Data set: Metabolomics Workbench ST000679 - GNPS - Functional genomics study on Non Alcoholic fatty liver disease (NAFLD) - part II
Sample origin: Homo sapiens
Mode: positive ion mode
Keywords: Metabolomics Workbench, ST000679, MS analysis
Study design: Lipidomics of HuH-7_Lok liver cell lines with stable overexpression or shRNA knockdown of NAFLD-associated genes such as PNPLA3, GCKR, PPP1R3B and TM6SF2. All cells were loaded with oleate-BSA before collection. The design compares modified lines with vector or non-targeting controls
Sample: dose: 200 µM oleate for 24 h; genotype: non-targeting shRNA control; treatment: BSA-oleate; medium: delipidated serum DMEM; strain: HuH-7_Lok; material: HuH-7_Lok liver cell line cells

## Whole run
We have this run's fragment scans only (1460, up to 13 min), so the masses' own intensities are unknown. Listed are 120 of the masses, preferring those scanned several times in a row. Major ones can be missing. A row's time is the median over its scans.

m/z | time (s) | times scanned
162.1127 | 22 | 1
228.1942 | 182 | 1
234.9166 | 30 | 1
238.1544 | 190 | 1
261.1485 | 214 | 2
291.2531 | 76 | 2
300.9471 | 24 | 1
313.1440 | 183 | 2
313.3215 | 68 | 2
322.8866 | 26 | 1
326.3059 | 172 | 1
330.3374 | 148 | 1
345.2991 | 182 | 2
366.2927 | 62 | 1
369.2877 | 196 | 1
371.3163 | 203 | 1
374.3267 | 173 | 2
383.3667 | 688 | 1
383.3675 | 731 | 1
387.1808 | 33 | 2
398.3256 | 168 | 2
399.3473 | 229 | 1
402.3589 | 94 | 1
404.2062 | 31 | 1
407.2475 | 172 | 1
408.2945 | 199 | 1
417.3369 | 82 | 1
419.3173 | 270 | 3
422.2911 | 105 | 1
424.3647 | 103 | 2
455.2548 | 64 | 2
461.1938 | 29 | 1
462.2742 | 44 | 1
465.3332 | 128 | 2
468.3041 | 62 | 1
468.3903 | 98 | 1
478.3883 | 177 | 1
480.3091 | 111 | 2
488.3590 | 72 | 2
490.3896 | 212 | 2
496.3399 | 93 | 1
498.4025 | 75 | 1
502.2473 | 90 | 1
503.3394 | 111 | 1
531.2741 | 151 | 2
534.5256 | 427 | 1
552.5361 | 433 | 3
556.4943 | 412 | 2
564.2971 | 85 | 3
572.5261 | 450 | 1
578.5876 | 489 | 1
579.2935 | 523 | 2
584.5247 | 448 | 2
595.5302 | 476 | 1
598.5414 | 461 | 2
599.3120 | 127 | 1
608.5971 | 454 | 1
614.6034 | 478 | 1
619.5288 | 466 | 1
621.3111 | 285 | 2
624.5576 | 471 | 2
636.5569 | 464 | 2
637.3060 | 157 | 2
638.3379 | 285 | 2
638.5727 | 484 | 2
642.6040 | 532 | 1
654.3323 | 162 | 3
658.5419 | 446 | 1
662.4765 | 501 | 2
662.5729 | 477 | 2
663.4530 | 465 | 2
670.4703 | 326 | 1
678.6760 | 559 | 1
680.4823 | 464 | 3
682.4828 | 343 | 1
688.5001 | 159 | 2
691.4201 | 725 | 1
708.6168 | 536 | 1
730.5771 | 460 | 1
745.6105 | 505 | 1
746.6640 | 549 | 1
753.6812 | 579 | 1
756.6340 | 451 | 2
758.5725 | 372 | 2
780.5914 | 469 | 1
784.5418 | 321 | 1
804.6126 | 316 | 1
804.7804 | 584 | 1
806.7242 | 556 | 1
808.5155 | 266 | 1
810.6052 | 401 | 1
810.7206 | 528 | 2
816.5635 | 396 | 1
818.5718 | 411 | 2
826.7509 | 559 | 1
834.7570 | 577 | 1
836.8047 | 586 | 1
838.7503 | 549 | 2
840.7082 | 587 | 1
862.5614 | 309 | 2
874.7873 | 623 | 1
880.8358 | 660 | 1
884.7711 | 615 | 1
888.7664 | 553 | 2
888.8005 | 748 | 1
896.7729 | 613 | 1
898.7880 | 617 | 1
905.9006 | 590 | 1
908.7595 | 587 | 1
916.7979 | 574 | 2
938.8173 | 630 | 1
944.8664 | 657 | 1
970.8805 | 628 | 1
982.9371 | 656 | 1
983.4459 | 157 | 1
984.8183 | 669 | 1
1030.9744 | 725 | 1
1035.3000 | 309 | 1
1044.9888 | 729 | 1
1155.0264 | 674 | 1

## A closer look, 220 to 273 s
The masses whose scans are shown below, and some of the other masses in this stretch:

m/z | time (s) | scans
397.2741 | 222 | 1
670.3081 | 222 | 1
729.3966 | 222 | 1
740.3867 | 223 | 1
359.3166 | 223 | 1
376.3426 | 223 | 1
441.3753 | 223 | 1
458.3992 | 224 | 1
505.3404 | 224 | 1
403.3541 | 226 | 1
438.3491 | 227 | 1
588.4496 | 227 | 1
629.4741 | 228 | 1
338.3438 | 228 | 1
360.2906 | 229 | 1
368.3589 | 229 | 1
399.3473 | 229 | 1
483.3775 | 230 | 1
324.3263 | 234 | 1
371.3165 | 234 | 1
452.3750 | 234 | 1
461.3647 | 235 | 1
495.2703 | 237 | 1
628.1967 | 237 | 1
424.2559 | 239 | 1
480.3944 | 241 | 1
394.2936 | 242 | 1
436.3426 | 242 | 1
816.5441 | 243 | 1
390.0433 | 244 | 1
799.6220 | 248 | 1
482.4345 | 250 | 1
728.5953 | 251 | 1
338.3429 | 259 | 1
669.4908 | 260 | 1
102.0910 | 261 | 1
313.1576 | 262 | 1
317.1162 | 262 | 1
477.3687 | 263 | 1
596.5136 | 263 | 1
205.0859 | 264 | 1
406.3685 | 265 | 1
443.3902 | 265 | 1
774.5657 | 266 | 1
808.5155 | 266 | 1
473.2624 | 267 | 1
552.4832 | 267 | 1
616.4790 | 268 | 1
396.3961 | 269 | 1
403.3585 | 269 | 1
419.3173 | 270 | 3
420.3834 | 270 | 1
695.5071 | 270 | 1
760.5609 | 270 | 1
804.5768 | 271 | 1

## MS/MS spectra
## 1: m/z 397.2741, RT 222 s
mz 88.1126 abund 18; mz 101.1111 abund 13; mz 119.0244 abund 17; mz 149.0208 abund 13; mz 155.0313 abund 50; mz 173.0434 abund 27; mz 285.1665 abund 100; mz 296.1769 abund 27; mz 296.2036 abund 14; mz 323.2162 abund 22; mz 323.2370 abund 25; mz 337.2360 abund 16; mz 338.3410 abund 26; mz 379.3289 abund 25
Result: Low-mass fragments fit 88.1126 C5H14N+. Formula: undetermined. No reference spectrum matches.

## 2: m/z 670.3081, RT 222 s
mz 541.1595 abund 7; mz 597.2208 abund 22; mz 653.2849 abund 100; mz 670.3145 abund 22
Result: Formula: undetermined. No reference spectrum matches.

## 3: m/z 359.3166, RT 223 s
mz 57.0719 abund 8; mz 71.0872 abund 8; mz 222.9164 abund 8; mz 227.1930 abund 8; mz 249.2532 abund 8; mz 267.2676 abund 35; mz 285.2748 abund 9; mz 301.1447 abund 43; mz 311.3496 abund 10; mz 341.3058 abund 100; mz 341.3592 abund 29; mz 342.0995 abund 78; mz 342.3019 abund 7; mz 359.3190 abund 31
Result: Composition C21H43O4+; not identified further. A better scan would help confirm this.

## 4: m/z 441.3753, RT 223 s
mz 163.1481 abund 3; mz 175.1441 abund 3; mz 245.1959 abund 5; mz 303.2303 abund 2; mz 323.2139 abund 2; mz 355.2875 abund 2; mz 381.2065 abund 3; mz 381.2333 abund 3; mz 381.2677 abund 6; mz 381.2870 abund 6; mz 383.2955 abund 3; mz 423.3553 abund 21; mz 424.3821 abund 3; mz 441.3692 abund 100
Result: Low-mass fragments fit 163.1481 C12H19+. Formula: undetermined. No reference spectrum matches.

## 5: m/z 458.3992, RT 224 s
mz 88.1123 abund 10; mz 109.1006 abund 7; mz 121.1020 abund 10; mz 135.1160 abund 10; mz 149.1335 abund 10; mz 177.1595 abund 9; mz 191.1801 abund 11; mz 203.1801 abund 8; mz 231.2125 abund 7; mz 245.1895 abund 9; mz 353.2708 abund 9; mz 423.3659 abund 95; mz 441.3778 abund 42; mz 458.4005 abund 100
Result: Ion formula probably C30H52NO2+. A better scan would help confirm this.

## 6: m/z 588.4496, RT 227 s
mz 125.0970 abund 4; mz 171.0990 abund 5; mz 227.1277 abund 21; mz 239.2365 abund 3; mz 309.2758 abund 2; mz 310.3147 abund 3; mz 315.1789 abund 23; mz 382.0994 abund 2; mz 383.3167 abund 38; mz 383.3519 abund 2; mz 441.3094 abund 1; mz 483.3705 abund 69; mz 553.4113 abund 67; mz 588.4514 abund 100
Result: Precursor loses H2O + NH3 to 553.4113. Low-mass fragments fit 125.0970 C8H13O+. Formula: undetermined. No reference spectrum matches.

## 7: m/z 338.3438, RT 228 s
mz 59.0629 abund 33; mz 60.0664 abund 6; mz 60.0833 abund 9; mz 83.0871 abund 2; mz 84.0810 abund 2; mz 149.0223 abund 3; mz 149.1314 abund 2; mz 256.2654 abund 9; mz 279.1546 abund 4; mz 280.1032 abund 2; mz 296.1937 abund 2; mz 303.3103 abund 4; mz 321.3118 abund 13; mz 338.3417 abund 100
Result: Ion formula probably C22H44NO+. A better scan would help confirm this.

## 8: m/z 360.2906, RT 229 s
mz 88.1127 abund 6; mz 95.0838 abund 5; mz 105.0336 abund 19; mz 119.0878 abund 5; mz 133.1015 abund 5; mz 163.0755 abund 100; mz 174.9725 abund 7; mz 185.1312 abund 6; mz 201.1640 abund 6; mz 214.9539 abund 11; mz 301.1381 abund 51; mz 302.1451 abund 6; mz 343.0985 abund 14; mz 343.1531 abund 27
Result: Ion formula probably C23H38NO2+. A better scan would help confirm this.
Peak assignments: 201.1640 C15H21+; 163.0755 C10H11O2+; 133.1015 C10H13+; 105.0336 C7H5O+; 88.1127 C5H14N+

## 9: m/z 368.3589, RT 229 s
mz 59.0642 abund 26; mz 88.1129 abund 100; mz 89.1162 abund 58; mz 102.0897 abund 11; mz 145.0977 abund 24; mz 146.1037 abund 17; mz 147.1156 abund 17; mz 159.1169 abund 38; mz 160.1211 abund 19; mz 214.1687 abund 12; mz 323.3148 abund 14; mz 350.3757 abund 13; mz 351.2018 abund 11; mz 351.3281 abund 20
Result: Low-mass fragments fit 159.1169 C12H15+, 88.1129 C5H14N+. Formula: undetermined. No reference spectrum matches.

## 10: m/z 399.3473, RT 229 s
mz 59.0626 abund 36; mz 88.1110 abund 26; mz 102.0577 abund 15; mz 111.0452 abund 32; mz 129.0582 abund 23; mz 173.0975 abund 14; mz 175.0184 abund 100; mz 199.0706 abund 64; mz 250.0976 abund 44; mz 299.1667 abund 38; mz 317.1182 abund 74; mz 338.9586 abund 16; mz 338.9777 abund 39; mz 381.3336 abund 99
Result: Formula: undetermined. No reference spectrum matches.

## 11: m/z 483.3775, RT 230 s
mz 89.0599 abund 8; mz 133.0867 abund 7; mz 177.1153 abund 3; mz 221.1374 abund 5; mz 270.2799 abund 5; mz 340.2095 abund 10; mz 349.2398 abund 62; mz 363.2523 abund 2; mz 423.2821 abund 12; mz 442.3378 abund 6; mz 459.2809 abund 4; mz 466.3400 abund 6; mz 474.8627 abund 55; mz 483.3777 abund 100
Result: Low-mass fragments fit 133.0867 C6H13O3+, 89.0599 C4H9O2+. Formula: undetermined. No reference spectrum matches.

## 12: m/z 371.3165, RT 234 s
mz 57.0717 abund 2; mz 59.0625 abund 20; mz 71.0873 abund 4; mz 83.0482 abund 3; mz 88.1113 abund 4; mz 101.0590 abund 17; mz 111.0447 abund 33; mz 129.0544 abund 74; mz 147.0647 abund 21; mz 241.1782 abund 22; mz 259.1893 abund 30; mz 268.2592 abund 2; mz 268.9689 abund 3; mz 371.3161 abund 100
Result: [M+H]+ of C22H42O4; best candidate, uncertain: Di(2-ethylhexyl) adipate, CCCCC(CC)COC(=O)CCCCC(=O)OCC(CC)CCCC.
Peak assignments: 371.3161 precursor; 259.1893 C14H27O4+; 147.0647 C6H11O4+; 129.0544 C6H9O3+; 111.0447 C6H7O2+; 101.0590 C5H9O2+
Candidates for C22H42O4 [M+H]+, with the chance of each: 0.57 Di(2-ethylhexyl) adipate, CCCCC(CC)COC(=O)CCCCC(=O)OCC(CC)CCCC; 0.12 Dioctyl adipate, CCCCCCCCOC(=O)CCCCC(=O)OCCCCCCCC; 0.04 bis(6-methylheptyl) hexanedioate, CC(C)CCCCCOC(=O)CCCCC(=O)OCCCCCC(C)C; 0.27 not listed

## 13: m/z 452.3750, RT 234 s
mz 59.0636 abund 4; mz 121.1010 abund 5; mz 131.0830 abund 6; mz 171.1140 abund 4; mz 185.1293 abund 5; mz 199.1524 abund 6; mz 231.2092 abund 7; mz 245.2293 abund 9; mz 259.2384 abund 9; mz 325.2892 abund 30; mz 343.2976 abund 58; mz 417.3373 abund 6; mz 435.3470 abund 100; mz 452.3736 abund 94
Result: Probably MG 24:4, C27H46O4, as [M+NH4]+.
Peak assignments: 452.3736 precursor; 435.3470 C27H47O4+ (NH3 lost); 417.3373 C27H45O3+ (H2O + NH3 lost); 343.2976 C24H39O+; 325.2892 C24H37+; 121.1010 C9H13+

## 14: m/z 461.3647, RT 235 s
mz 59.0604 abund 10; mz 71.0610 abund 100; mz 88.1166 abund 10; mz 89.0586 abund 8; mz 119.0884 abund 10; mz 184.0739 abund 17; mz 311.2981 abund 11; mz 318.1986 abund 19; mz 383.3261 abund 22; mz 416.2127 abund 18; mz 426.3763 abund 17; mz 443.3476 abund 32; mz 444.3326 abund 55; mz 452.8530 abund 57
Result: Low-mass fragments fit 71.0610 C3H7N2+, 59.0604 C2H7N2+. Formula: undetermined. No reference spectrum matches.

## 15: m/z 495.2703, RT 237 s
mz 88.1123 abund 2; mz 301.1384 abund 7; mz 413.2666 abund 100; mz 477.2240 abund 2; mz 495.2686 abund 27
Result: Formula candidates: C25H39N2O8+, score 0.20. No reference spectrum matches.

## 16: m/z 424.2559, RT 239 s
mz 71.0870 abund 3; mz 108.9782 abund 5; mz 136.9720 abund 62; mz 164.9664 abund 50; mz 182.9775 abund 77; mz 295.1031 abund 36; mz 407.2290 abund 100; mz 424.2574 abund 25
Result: Ion C20H42NO4S2+, likely [M+NH4]+ of C20H38O4S2; structure open.
Peak assignments: 424.2574 precursor; 407.2290 C20H39O4S2+ (NH3 lost); 295.1031 C12H23O4S2+; 182.9775 C4H7O4S2+; 136.9720 C3H5O2S2+; 108.9782 C2H5OS2+
Candidates for C20H38O4S2 [M+NH4]+, with the chance of each: 0.29 CCCCC(CC)COC(=O)CSSCC(=O)OCC(CC)CCCC; 0.14 CC(C)CCCCCOC(=O)CSSCC(=O)OCCCCCC(C)C; 0.07 octyl 2-[(2-octoxy-2-oxoethyl)disulfanyl]acetate, CCCCCCCCOC(=O)CSSCC(=O)OCCCCCCCC; 0.04 CCCCC(C)CCOC(=O)CSSCC(=O)OCCC(C)CCCC; 0.03 CC(C)CCC(C)COC(=O)CSSCC(=O)OCC(C)CCC(C)C; 0.43 not listed

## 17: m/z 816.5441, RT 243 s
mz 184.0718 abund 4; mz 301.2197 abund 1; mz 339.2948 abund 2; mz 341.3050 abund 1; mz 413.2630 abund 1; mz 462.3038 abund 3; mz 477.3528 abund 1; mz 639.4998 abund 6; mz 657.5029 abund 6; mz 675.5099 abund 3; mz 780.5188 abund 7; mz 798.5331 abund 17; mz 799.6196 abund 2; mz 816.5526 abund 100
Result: Precursor loses H2O to 798.5331, 2 H2O to 780.5188. Formula: undetermined. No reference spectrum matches.

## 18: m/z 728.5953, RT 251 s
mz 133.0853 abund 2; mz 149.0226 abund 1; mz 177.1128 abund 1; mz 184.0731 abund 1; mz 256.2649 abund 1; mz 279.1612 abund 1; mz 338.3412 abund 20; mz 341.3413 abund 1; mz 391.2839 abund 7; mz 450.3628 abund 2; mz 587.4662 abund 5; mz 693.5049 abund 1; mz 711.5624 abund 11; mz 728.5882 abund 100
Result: Ion formula probably C38H82NO11+.
Peak assignments: 728.5882 precursor; 711.5624 C38H79O11+ (NH3 lost); 391.2839 C24H39O4+; 341.3413 C22H45O2+; 338.3412 C22H44NO+; 256.2649 C16H34NO+; 149.0226 C8H5O3+

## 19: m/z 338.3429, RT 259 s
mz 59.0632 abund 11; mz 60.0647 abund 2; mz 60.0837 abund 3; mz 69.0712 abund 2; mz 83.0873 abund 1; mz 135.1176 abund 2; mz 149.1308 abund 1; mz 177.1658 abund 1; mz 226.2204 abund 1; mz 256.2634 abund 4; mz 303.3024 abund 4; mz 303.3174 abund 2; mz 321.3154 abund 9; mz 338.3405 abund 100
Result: Composition C22H44NO+; not identified further. A better scan would help confirm this.

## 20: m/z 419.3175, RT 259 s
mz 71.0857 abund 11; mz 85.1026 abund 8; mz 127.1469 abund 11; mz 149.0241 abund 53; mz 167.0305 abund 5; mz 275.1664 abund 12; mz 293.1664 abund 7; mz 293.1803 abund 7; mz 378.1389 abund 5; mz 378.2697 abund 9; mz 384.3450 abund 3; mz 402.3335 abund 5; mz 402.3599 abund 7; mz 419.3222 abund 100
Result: Low-mass fragments fit 71.0857 C5H11+. Formula: undetermined. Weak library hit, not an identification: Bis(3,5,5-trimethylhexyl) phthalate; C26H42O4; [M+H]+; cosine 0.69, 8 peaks.

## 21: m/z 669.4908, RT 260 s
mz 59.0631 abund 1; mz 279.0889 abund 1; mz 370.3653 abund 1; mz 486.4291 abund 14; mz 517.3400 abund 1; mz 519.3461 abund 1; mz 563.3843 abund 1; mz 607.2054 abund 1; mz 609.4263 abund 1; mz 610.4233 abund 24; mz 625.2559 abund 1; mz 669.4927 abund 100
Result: Tentatively the lipid SM 30:1;O2 (C35H71N2O6P, [M+Na]+).
Peak assignments: 669.4927 precursor; 610.4233 C32H62NNaO6P+ (C3H9N lost); 609.4263 C33H63NaO6P+ (C2H8N2 lost)

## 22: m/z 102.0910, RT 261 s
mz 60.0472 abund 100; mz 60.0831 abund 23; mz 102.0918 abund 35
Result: Ion formula probably C5H12NO+.

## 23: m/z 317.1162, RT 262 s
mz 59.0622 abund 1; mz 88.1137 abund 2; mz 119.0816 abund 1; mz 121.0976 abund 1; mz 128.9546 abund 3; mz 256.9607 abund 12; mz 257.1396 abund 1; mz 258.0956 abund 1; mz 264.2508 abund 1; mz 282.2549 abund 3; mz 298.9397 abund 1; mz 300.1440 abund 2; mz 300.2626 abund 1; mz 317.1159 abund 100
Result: Low-mass fragments fit 119.0816 C4H11N2O2+. Formula: undetermined. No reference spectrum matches.

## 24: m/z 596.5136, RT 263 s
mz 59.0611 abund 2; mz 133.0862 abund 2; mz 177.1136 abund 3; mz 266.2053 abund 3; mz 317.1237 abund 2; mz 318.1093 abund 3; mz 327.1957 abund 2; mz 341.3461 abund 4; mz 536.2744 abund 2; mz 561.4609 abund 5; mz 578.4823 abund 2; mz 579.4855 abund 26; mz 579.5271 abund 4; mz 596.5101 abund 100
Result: Tentatively CCCCCCCCCCCCCCCCCCOCCOCCOCCOCCOCCOCCOCCO or a related isomer (C32H66O8, [M+NH4]+). A better scan would help confirm this.
Peak assignments: 596.5101 precursor; 579.4855 C32H67O8+ (NH3 lost)

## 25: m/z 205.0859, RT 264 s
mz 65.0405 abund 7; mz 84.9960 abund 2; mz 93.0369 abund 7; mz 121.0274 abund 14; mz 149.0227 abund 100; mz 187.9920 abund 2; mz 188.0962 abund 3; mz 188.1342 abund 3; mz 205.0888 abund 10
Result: [M+H-H2O]+ of C12H14O4, probably Monobutyl phthalate, CCCCOC(=O)c1ccccc1C(=O)O. Class: Benzene and substituted derivatives. A better scan would help confirm this.
Peak assignments: 149.0227 C8H5O3+ (C4H8 lost)
Candidates for C12H14O4 [M+H-H2O]+, with the chance of each: 0.72 Monobutyl phthalate, CCCCOC(=O)c1ccccc1C(=O)O; 0.28 not listed

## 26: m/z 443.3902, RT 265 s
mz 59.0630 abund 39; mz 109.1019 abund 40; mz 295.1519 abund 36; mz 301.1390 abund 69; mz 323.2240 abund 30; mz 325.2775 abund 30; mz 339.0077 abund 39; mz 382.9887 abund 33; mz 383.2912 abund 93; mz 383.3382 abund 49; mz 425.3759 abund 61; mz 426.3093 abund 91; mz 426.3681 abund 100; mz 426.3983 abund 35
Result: Low-mass fragments fit 109.1019 C8H13+. Formula: undetermined. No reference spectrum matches.

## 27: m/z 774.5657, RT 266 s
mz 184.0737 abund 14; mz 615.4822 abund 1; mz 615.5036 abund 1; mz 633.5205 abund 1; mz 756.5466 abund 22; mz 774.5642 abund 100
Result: Ion formula probably C42H81NO9P+.

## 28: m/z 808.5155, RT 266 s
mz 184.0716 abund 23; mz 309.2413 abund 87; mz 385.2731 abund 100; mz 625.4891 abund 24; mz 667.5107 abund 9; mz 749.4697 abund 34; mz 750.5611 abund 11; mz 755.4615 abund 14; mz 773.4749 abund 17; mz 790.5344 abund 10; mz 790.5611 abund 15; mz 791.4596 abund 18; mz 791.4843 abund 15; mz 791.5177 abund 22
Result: Ion formula probably C44H75NO10P+.
Peak assignments: 791.4843 C44H72O10P+ (NH3 lost); 773.4749 C44H70O9P+ (H2O + NH3 lost); 755.4615 C44H68O8P+ (2 H2O + NH3 lost); 309.2413 C19H33O3+

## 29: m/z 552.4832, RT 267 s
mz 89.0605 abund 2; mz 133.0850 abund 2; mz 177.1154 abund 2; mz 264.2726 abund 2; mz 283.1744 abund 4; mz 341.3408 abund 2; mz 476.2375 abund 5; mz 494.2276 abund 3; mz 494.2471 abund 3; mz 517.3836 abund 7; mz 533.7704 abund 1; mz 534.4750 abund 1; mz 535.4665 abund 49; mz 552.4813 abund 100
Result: Ion formula probably C30H66NO7+.

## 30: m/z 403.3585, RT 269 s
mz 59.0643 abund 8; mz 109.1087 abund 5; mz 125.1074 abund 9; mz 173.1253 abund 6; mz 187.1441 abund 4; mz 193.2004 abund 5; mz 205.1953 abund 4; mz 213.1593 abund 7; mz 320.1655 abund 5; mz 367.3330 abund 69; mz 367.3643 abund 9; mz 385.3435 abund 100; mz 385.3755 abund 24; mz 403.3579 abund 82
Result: Composition C27H47O2+; not identified further. A better scan would help confirm this.

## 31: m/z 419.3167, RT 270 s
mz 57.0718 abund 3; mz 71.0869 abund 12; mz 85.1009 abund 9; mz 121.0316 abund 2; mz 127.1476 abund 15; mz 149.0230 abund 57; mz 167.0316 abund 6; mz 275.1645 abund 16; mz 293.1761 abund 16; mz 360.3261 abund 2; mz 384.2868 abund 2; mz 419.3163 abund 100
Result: [M+H]+ of C26H42O4; probably Diisononyl phthalate, CC(C)CCCCCCOC(=O)c1ccccc1C(=O)OCCCCCCC(C)C or a near isomer.
Peak assignments: 419.3163 precursor; 293.1761 C17H25O4+; 275.1645 C17H23O3+; 149.0230 C8H5O3+; 127.1476 C9H19+; 85.1009 C6H13+

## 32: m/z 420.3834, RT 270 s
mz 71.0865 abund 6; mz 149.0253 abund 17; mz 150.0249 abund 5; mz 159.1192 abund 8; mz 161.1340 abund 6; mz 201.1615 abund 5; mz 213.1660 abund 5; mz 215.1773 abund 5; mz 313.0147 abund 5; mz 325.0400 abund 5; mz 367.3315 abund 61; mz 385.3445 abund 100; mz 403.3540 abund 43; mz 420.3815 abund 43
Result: Composition C27H50NO2+; not identified further. This ion alone may not settle the call.

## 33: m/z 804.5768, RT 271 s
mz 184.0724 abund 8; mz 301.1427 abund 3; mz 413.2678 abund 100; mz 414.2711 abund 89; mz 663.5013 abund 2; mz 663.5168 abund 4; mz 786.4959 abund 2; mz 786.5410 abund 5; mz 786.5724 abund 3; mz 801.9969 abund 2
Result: Ion formula probably C43H83NO10P+. The call may need more than this one scan.
Peak assignments: 184.0724 C5H15NO4P+

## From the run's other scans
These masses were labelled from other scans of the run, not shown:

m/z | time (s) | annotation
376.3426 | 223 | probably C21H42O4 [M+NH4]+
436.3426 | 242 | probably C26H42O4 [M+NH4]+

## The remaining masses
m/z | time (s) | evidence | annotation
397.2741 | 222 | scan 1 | unassigned
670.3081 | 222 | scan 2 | unassigned
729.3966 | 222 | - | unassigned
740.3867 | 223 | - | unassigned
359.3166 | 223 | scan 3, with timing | probably [M+H]+ of the molecule that gives 376.3426 (C21H42O4)
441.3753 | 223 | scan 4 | unassigned
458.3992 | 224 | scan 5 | tentatively C30H52NO2+
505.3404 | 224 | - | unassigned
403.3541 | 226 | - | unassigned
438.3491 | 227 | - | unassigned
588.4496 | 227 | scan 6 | unassigned
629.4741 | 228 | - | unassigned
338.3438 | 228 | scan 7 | tentatively C22H44NO+
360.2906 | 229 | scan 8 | tentatively C23H38NO2+
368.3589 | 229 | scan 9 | unassigned
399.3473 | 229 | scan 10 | unassigned
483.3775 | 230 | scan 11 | unassigned
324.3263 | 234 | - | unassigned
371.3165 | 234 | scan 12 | tentatively Di(2-ethylhexyl) adipate, C22H42O4 [M+H]+, usually a lab contaminant
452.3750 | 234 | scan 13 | likely MG 24:4, C27H46O4 [M+NH4]+
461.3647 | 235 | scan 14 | unassigned
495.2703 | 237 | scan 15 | unassigned
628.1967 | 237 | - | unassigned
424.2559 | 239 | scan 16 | probably C20H38O4S2 [M+NH4]+
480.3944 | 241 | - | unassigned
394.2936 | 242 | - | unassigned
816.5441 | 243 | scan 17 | unassigned
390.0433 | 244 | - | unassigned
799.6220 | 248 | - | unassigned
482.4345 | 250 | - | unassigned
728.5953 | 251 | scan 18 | tentatively C38H82NO11+
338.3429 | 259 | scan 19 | probably C22H44NO+
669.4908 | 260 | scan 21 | tentatively SM 30:1;O2, C35H71N2O6P [M+Na]+
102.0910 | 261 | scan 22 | tentatively C5H12NO+
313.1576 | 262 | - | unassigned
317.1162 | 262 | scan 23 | unassigned
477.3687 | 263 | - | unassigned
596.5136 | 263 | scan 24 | tentatively CCCCCCCCCCCCCCCCCCOCCOCCOCCOCCOCCOCCOCCO or an isomer, C32H66O8 [M+NH4]+, usually a lab contaminant
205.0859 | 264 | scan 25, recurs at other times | likely Monobutyl phthalate, C12H14O4 [M+H-H2O]+, usually a lab contaminant (perhaps background, or a peak's tail)
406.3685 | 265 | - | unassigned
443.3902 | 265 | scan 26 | unassigned
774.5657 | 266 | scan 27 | tentatively C42H81NO9P+
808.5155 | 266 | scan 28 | tentatively C44H75NO10P+
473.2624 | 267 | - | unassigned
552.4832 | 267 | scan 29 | tentatively C30H66NO7+
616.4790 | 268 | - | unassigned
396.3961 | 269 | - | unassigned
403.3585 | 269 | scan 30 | probably C27H47O2+
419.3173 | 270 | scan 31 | likely Diisononyl phthalate or an isomer, C26H42O4 [M+H]+, usually a lab contaminant
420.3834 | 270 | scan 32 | probably C27H50NO2+
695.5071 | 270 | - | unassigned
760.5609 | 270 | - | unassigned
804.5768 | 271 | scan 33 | tentatively C43H83NO10P+

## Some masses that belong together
- At 223 s, 2 masses probably come from one molecule, C21H42O4: 376.3426 [M+NH4]+ and 359.3166 [M+H]+.